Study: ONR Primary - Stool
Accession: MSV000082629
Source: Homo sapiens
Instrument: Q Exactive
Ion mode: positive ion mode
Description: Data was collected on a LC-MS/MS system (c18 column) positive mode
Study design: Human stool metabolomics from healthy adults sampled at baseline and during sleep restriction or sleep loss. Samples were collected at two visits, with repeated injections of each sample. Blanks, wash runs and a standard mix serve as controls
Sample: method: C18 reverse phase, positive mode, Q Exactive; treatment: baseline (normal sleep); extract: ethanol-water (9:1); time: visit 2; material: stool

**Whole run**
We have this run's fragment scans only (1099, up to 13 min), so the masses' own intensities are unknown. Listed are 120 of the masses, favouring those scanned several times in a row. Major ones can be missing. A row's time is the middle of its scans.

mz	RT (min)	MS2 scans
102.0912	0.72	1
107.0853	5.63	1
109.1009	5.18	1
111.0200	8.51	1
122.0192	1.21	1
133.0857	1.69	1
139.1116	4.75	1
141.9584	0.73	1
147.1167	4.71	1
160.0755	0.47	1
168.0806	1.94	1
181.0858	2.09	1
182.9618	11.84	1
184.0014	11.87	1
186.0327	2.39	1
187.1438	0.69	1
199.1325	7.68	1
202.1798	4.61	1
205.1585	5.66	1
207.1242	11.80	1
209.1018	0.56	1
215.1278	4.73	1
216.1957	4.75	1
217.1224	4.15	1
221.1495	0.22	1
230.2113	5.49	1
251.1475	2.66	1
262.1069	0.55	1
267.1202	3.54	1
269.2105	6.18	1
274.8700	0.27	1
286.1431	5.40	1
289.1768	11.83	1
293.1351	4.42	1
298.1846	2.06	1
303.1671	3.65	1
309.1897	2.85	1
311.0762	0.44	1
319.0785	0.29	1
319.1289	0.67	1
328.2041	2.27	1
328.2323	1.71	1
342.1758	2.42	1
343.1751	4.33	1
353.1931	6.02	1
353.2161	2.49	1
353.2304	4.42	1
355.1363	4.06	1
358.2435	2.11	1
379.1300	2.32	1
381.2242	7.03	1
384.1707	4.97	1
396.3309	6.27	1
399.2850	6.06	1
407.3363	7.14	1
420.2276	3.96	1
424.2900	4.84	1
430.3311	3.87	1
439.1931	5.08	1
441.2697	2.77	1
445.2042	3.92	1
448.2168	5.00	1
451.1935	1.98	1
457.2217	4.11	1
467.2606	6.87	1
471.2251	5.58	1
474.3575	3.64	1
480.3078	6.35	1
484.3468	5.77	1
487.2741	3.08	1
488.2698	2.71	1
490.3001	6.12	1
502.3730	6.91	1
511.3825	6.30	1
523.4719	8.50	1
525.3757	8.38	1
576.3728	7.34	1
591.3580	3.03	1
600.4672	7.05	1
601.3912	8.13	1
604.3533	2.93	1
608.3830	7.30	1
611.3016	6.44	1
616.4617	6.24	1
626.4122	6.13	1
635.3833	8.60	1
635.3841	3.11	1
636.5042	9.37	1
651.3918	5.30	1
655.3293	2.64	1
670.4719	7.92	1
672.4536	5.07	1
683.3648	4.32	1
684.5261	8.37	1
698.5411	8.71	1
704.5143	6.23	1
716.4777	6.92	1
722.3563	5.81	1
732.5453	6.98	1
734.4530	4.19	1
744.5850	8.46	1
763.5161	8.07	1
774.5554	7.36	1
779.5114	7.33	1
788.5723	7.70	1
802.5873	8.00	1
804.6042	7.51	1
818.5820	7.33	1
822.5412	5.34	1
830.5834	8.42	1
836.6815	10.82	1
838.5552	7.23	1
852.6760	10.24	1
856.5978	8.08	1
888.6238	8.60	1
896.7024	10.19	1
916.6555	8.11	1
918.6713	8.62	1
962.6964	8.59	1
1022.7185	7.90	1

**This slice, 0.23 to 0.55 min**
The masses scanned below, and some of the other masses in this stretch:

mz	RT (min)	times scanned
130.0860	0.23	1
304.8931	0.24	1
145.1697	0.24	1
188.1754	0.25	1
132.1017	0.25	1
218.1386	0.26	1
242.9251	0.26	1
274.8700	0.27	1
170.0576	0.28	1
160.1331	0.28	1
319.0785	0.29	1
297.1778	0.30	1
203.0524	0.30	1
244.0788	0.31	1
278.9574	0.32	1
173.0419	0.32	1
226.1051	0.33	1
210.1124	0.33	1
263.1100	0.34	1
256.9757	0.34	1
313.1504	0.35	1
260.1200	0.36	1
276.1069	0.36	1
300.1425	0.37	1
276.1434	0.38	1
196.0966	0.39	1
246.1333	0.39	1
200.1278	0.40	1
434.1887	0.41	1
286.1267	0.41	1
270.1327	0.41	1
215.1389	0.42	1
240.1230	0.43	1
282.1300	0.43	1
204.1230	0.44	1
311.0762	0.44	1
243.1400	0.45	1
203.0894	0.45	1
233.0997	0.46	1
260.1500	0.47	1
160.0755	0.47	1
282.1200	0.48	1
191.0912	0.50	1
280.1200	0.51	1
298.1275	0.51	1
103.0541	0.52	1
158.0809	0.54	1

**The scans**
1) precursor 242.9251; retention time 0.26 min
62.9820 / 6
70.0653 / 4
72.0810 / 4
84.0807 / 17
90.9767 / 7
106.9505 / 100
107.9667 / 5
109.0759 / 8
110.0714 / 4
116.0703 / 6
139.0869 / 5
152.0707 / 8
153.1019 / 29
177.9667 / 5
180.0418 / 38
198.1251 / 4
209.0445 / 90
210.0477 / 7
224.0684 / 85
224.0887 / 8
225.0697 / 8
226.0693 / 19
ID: No confident match or formula.

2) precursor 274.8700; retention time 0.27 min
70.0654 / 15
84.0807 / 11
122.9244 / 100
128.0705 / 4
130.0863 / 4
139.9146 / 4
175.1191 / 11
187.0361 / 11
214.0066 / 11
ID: Fragments with one fitting formula: 70.0654 C4H8N+.

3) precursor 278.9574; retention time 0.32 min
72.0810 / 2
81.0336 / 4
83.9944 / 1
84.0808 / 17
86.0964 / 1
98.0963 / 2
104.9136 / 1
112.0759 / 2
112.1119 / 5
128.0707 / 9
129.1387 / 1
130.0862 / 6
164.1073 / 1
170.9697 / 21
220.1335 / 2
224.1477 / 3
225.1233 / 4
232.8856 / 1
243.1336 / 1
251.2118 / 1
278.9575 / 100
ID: Fragments with one fitting formula: 72.0810 C4H10N+.

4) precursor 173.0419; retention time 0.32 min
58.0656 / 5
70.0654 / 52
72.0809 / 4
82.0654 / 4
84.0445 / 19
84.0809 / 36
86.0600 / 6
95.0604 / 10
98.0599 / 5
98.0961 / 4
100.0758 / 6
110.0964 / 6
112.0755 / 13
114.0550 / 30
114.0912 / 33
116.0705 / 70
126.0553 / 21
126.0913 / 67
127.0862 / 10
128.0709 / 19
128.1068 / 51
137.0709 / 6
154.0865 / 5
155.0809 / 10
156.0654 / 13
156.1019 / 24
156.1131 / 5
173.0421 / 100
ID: No annotation.

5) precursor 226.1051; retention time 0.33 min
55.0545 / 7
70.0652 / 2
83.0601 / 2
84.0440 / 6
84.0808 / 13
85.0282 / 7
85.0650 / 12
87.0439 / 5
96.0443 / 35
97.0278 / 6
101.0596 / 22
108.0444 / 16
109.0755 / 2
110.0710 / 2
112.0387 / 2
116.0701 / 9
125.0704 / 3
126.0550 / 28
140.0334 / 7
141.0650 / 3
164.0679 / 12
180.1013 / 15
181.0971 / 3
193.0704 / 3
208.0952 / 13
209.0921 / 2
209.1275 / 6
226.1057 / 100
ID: Tentative composition C9H17NNaO4+. This ion alone may not settle the call.
Peak formulas, by exact mass: 226.1057 = C9H17NNaO4+ precursor; 208.0952 = C9H15NNaO3+ (H2O lost); 164.0679 = C7H11NNaO2+ (C2H6O2 lost); 126.0550 = C6H8NO2+; 116.0701 = C5H10NO2+; 112.0387 = C5H6NO2+; 108.0444 = C6H6NO+; 101.0596 = C5H9O2+; 97.0278 = C5H5O2+; 96.0443 = C5H6NO+; 87.0439 = C4H7O2+; 85.0650 = C5H9O+; 85.0282 = C4H5O2+; 84.0808 = C5H10N+; 84.0440 = C4H6NO+; 70.0652 = C4H8N+; 55.0545 = C4H7+

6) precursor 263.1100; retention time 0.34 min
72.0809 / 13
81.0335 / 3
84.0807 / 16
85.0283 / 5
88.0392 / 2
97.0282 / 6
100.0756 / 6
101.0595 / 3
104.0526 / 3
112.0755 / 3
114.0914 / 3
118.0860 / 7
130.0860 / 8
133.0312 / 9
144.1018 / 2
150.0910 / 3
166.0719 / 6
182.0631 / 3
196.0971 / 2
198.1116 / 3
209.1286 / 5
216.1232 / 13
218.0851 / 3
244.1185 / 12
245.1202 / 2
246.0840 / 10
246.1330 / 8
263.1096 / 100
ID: Neutral losses: NH3 to 246.0840. Fragments with one fitting formula: 144.1018 C7H14NO2+, 130.0860 C6H12NO2+, 118.0860 C5H12NO2+, 114.0914 C6H12NO+, 112.0755 C6H10NO+, 101.0595 C5H9O2+, 100.0756 C5H10NO+, 97.0282 C5H5O2+, 88.0392 C3H6NO2+, 85.0283 C4H5O2+, 84.0807 C5H10N+, 81.0335 C5H5O+, 72.0809 C4H10N+. Possible markers: 84.0807 (lysine or pipecolate immonium).

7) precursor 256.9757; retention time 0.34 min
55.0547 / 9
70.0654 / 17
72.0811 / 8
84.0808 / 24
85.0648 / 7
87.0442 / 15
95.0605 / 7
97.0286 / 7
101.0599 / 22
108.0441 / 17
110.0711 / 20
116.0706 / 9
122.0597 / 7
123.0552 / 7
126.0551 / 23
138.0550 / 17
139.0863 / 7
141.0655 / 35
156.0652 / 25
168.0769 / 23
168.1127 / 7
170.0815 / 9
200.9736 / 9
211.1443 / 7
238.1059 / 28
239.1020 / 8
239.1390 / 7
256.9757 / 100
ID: Fragments with one fitting formula: 55.0547 C4H7+.

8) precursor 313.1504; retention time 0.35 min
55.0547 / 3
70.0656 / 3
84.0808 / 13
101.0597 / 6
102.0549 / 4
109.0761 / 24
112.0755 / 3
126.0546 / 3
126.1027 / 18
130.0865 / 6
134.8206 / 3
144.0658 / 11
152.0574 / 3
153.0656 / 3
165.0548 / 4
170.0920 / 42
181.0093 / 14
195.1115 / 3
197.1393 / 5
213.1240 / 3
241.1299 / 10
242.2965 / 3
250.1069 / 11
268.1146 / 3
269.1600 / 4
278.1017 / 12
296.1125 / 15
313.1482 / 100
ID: Neutral losses: CO2 to 269.1600. Fragments with one fitting formula: 170.0920 C7H12N3O2+, 153.0656 C7H9N2O2+, 144.0658 C6H10NO3+, 130.0865 C6H12NO2+, 126.1027 C6H12N3+, 126.0546 C6H8NO2+, 112.0755 C6H10NO+, 109.0761 C6H9N2+, 102.0549 C4H8NO2+, 101.0597 C5H9O2+, 84.0808 C5H10N+, 70.0656 C4H8N+, 55.0547 C4H7+. Possible markers: 84.0808 (lysine or pipecolate immonium). Formula candidates: C13H21N4O5+, score 0.28.

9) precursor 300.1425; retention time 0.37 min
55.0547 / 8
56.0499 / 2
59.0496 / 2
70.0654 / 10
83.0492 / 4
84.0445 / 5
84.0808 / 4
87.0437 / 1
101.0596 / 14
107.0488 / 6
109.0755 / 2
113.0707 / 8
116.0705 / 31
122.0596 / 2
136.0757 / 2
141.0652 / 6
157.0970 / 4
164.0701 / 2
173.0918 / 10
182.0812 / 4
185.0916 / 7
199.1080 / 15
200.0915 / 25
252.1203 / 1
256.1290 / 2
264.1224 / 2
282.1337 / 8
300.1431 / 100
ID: Fragments with one fitting formula: 157.0970 C7H13N2O2+, 141.0652 C6H9N2O2+, 136.0757 C8H10NO+, 116.0705 C5H10NO2+, 113.0707 C5H9N2O+, 109.0755 C6H9N2+, 107.0488 C7H7O+, 101.0596 C5H9O2+, 84.0808 C5H10N+, 84.0445 C4H6NO+, 83.0492 C5H7O+, 70.0654 C4H8N+, 59.0496 C3H7O+, 56.0499 C3H6N+, 55.0547 C4H7+. Possible markers: 84.0445 (glutamate or glutamine fragment), 70.0654 (proline immonium). Formula candidates: C13H19N5NaO2+, score 0.14.

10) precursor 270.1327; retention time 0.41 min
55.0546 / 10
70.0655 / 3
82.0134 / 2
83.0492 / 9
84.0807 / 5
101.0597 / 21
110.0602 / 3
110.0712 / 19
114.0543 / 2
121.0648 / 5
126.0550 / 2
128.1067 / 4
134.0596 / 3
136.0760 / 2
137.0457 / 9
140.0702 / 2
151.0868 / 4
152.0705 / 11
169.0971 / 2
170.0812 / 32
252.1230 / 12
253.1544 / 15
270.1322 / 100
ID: Neutral losses: H2O to 252.1230. Fragments with one fitting formula: 170.0812 C8H12NO3+, 152.0705 C8H10NO2+, 151.0868 C8H11N2O+, 137.0457 C5H5N4O+, 136.0760 C8H10NO+, 128.1067 C7H14NO+, 126.0550 C6H8NO2+, 121.0648 C8H9O+, 114.0543 C5H8NO2+, 110.0712 C5H8N3+, 110.0602 C6H8NO+, 101.0597 C5H9O2+, 84.0807 C5H10N+, 83.0492 C5H7O+, 70.0655 C4H8N+, 55.0546 C4H7+. Possible markers: 110.0712 (histidine immonium).

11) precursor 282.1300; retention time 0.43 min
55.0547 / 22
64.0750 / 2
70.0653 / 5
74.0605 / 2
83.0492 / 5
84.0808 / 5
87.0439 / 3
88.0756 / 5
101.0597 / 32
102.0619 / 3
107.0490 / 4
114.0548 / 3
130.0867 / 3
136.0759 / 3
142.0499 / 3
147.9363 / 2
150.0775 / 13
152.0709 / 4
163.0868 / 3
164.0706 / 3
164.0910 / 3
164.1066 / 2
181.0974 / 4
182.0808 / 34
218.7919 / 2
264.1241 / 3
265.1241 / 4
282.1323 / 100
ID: Tentative composition C12H21NNaO5+. This ion alone may not settle the call.
Peak formulas, by exact mass: 282.1323 = C12H21NNaO5+ precursor; 182.0808 = C9H12NO3+; 164.1066 = C10H14NO+; 164.0910 = C6H14NO4+; 164.0706 = C9H10NO2+; 152.0709 = C8H10NO2+; 142.0499 = C6H8NO3+; 136.0759 = C8H10NO+; 130.0867 = C6H12NO2+; 114.0548 = C5H8NO2+; 107.0490 = C7H7O+; 101.0597 = C5H9O2+; 88.0756 = C4H10NO+; 87.0439 = C4H7O2+; 84.0808 = C5H10N+; 83.0492 = C5H7O+; 74.0605 = C3H8NO+; 70.0653 = C4H8N+; 55.0547 = C4H7+

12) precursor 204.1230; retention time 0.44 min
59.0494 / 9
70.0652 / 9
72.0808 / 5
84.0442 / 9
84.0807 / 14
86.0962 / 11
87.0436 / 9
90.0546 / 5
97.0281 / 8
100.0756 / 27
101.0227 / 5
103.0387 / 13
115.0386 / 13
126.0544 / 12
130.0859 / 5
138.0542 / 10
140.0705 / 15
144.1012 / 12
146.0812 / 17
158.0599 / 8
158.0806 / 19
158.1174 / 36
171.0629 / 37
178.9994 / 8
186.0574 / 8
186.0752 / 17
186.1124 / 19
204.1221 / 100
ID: Ion formula C9H18NO4+; adduct and structure open.
Peak formulas, by exact mass: 204.1221 = C9H18NO4+ precursor; 186.1124 = C9H16NO3+ (H2O lost); 158.1174 = C8H16NO2+ (CH2O2 lost); 158.0806 = C7H12NO3+ (C2H6O lost); 146.0812 = C6H12NO3+ (C3H6O lost); 144.1012 = C7H14NO2+ (C2H4O2 lost); 140.0705 = C7H10NO2+; 138.0542 = C7H8NO2+; 130.0859 = C6H12NO2+ (C3H6O2 lost); 126.0544 = C6H8NO2+; 115.0386 = C5H7O3+ (C4H11NO lost); 103.0387 = C4H7O3+; 101.0227 = C4H5O3+; 100.0756 = C5H10NO+; 97.0281 = C5H5O2+; 90.0546 = C3H8NO2+; 87.0436 = C4H7O2+; 86.0962 = C5H12N+; 84.0807 = C5H10N+; 84.0442 = C4H6NO+; 72.0808 = C4H10N+; 70.0652 = C4H8N+; 59.0494 = C3H7O+

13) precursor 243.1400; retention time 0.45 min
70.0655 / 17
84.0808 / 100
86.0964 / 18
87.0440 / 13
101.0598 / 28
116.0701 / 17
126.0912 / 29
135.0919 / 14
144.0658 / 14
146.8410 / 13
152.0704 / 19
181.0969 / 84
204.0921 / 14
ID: Fragments with one fitting formula: 101.0598 C5H9O2+, 87.0440 C4H7O2+.

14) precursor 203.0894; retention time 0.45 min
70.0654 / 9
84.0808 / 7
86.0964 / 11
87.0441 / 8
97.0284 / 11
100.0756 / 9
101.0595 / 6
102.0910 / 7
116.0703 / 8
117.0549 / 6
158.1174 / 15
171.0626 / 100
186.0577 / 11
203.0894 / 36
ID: Neutral losses: CH4O to 171.0626. Fragments with one fitting formula: 101.0595 C5H9O2+, 100.0756 C5H10NO+, 97.0284 C5H5O2+, 84.0808 C5H10N+, 70.0654 C4H8N+.

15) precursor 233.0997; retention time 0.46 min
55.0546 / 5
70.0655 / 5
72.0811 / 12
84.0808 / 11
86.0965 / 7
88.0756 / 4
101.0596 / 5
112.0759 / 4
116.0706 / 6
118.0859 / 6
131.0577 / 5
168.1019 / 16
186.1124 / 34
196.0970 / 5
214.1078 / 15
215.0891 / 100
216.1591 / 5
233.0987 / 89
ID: Neutral losses: H2O to 215.0891. Fragments with one fitting formula: 116.0706 C5H10NO2+, 86.0965 C5H12N+, 84.0808 C5H10N+, 72.0811 C4H10N+.

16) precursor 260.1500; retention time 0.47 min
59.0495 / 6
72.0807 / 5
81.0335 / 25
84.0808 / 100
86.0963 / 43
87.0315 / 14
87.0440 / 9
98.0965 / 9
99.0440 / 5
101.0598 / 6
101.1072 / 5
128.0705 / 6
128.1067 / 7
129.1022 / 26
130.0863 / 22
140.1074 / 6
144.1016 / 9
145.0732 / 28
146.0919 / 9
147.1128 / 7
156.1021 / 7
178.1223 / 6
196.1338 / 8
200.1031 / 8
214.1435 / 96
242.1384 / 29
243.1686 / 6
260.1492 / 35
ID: Ion formula C12H22NO5+; adduct and structure open. Likely class: Carboxylic acids and derivatives.
Peak formulas, by exact mass: 260.1492 = C12H22NO5+ precursor; 242.1384 = C12H20NO4+ (H2O lost); 214.1435 = C11H20NO3+ (CH2O2 lost); 196.1338 = C11H18NO2+ (CH2O2 + H2O lost); 178.1223 = C11H16NO+; 156.1021 = C8H14NO2+; 144.1016 = C7H14NO2+; 140.1074 = C8H14NO+; 130.0863 = C6H12NO2+; 128.1067 = C7H14NO+; 128.0705 = C6H10NO2+; 101.0598 = C5H9O2+; 99.0440 = C5H7O2+; 98.0965 = C6H12N+; 87.0440 = C4H7O2+; 86.0963 = C5H12N+; 84.0808 = C5H10N+; 81.0335 = C5H5O+; 72.0807 = C4H10N+; 59.0495 = C3H7O+

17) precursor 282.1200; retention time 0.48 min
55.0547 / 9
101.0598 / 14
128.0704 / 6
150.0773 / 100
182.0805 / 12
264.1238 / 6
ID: Neutral losses: C5H8O4 to 150.0773. Fragments with one fitting formula: 150.0773 C6H8N5+, 128.0704 C6H10NO2+, 101.0598 C5H9O2+, 55.0547 C4H7+. Formula candidates: C11H16N5O4+, score 0.37.

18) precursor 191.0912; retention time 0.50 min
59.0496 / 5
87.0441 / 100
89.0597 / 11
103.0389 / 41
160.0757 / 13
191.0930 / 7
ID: Ion formula C8H15O5+; adduct and structure open.
Possible structures for C8H14O5 [M+H]+ (probability): 2-(1,3-dioxolan-2-ylmethoxymethyl)-1,3-dioxolane, C1COC(COCC2OCCO2)O1 (0.16); 2-[2-[2-(2-hydroxyethoxy)ethenoxy]ethenoxy]ethanol, OCCOC=COC=COCCO (0.04); not listed (0.80)
Peak formulas, by exact mass: 191.0930 = C8H15O5+ precursor; 103.0389 = C4H7O3+ (C4H8O2 lost); 89.0597 = C4H9O2+; 87.0441 = C4H7O2+; 59.0496 = C3H7O+

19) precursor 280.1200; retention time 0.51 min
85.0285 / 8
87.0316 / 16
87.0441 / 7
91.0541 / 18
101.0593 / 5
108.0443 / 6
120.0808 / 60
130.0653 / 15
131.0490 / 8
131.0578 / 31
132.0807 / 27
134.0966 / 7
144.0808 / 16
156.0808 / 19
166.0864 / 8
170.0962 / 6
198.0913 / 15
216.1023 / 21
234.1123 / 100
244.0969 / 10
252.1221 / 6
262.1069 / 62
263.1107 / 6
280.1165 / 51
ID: Likely metal adduct ion.

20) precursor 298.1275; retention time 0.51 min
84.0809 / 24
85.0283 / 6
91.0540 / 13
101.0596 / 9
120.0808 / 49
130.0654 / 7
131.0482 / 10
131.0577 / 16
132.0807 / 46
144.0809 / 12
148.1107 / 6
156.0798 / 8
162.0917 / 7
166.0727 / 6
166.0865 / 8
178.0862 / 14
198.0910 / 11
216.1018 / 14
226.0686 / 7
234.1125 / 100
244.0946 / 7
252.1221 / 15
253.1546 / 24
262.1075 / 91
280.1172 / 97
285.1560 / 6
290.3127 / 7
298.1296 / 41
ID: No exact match. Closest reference: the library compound, O=CC(NC(Cc1ccccc1)C(=O)O)C(O)C(O)C(O)CO ([M+H]+ 328.1391), shifted by -30.0106 (-CH2O). 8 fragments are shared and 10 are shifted. That gives C14H19NO6 ([M+H]+). Treat the relationship as a lead only.
Peak formulas, by exact mass: 298.1296 = C14H20NO6+ precursor; 280.1172 = C14H18NO5+ (H2O lost); 262.1075 = C14H16NO4+ (2 H2O lost); 252.1221 = C13H18NO4+ (CH2O2 lost); 234.1125 = C13H16NO3+ (CH2O2 + H2O lost); 216.1018 = C13H14NO2+; 198.0910 = C13H12NO+; 178.0862 = C10H12NO2+; 166.0865 = C9H12NO2+; 162.0917 = C10H12NO+; 156.0798 = C11H10N+; 144.0809 = C10H10N+; 132.0807 = C9H10N+; 131.0482 = C9H7O+; 130.0654 = C9H8N+; 120.0808 = C8H10N+; 91.0540 = C7H7+; 85.0283 = C4H5O2+

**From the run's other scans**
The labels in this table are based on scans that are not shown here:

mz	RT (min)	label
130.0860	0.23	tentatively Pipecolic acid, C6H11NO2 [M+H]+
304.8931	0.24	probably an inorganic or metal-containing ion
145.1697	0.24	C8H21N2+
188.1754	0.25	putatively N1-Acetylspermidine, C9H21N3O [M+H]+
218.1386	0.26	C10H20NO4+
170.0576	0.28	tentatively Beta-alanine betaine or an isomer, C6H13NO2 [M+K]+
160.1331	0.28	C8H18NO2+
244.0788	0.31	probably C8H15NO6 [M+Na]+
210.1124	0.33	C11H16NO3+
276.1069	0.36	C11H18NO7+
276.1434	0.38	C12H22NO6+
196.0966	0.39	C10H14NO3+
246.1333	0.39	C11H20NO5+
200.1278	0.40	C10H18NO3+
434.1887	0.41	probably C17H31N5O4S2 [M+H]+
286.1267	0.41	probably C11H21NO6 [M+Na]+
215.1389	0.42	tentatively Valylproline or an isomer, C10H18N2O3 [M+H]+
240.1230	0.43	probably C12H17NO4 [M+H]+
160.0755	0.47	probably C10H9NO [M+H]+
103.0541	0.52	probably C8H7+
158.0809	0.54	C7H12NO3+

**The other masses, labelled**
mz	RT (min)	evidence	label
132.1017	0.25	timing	probably [M+H]+ of the molecule that gives 170.0576 (tentatively Beta-alanine betaine or an isomer)
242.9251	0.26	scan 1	unlabelled
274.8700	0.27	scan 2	unlabelled
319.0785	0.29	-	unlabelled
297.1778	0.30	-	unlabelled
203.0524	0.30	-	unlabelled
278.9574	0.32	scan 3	unlabelled
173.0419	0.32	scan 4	unlabelled
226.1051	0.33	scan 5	tentatively C9H17NNaO4+
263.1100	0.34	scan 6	unlabelled
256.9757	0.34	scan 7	unlabelled
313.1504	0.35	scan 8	unlabelled
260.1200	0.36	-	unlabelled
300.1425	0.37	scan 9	unlabelled
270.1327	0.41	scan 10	unlabelled
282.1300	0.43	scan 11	tentatively C12H21NNaO5+
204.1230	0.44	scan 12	C9H18NO4+
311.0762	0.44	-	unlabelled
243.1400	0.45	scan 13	unlabelled
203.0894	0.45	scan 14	unlabelled
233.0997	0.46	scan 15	unlabelled
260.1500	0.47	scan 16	C12H22NO5+
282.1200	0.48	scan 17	unlabelled
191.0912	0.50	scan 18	C8H15O5+
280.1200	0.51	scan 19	probably a metal adduct ion
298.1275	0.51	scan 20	probably C14H19NO6 [M+H]+

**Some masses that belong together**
- At 0.28 min, 2 masses probably come from one molecule, tentatively Beta-alanine betaine or an isomer (C6H13NO2): 170.0576 [M+K]+ and 132.1017 [M+H]+.